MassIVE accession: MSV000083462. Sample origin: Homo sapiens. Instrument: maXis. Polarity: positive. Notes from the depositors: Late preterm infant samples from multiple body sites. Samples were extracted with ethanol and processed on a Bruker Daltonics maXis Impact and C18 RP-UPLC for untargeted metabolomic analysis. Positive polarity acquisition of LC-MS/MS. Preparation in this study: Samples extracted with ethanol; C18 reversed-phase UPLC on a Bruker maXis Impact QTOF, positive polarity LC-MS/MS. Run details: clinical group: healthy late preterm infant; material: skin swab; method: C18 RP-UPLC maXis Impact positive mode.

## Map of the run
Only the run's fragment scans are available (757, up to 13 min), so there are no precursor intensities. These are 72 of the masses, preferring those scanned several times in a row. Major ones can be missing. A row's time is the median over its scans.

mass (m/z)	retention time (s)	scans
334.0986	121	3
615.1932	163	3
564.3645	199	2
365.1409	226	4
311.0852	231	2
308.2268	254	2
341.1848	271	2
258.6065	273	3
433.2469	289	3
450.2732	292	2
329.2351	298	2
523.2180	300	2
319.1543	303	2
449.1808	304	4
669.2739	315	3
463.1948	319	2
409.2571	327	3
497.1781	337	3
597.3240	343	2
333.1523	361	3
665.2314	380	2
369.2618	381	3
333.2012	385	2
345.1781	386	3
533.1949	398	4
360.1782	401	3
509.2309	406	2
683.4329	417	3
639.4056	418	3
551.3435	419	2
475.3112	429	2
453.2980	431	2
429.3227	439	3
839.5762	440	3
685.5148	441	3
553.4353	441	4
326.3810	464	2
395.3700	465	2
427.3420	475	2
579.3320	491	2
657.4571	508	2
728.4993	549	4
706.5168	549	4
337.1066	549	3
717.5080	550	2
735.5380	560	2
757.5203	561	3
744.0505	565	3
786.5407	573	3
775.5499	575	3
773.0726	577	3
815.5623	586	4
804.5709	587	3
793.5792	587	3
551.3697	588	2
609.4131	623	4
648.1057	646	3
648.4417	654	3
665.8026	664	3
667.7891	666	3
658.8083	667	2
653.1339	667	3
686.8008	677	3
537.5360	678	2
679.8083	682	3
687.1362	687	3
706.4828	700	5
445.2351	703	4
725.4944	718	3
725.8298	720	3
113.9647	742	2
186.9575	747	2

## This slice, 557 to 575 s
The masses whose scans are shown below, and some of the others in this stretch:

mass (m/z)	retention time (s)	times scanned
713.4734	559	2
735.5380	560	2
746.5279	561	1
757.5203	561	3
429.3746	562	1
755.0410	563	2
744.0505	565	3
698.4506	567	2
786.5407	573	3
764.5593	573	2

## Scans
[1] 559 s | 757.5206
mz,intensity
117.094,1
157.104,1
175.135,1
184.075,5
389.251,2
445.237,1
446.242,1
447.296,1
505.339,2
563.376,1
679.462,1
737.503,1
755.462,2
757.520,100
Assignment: Tentative composition C42H75N2NaO6P+. This ion alone may not settle the call.

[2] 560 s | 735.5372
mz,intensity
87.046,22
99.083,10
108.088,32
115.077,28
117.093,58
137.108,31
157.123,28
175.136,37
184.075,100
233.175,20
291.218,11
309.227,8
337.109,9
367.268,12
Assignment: Tentative composition C42H76N2O6P+. This scan alone may not settle the call.
Assigned peaks:
  367.268 C25H35O2+
  157.123 C9H17O2+
  117.093 C6H13O2+
  115.077 C6H11O2+
  87.046 C4H7O2+

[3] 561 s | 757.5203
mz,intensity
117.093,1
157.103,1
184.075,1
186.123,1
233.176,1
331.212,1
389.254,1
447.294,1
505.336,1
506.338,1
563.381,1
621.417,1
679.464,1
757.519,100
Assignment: Tentative composition C42H75N2NaO6P+. This ion alone may not settle the call.
Assigned peaks:
  757.519 C42H75N2NaO6P+ precursor
  157.103 C12H13+
  117.093 C6H13O2+

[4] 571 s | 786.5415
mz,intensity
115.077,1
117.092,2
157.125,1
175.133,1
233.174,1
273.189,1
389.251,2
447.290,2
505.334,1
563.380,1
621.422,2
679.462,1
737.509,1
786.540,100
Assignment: A weak lead: PC O-36:6, C44H78NO7P, [M+Na]+. This ion alone may not settle the call.
Assigned peaks:
  786.540 C44H78NNaO7P+ precursor
  273.189 C18H25O2+
  233.174 C12H25O4+
  175.133 C9H19O3+
  117.092 C6H13O2+
  115.077 C6H11O2+

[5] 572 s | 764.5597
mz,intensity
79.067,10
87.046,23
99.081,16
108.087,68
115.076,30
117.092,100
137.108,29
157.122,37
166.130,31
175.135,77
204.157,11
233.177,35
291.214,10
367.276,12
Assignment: Comes out with scan 4, and together they fit one molecule, C44H78NO7P, as [M+Na]+ there and [M+H]+ here. Likely the lipid PC O-36:6 (C44H78NO7P, [M+H]+). This scan alone may not settle the call.
Assigned peaks:
  175.135 C9H19O3+
  157.122 C9H17O2+
  117.092 C6H13O2+
  115.076 C6H11O2+
  99.081 C6H11O+
  87.046 C4H7O2+

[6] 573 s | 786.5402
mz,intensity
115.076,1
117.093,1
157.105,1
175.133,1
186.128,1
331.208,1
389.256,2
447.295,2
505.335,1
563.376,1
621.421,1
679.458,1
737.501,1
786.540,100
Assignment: Appears at about the same time as scan 5, and the two masses fit one molecule, C44H78NO7P, as [M+H]+ there and [M+Na]+ here. The ion is then C44H78NNaO7P+.

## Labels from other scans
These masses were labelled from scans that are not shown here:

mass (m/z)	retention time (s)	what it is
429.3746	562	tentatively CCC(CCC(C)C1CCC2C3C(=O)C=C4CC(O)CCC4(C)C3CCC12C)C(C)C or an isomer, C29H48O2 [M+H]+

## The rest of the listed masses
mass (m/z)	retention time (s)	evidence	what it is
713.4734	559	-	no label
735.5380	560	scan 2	tentatively C42H76N2O6P+
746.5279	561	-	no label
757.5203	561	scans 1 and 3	tentatively C42H75N2NaO6P+
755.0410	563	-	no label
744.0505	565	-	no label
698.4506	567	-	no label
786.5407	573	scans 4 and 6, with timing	probably [M+Na]+ of the molecule that gives 764.5593 (likely PC O-36:6)
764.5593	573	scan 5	likely PC O-36:6, C44H78NO7P [M+H]+

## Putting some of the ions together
- At 573 s, 2 masses probably come from one molecule, likely PC O-36:6 (C44H78NO7P): 764.5593 [M+H]+ and 786.5407 [M+Na]+.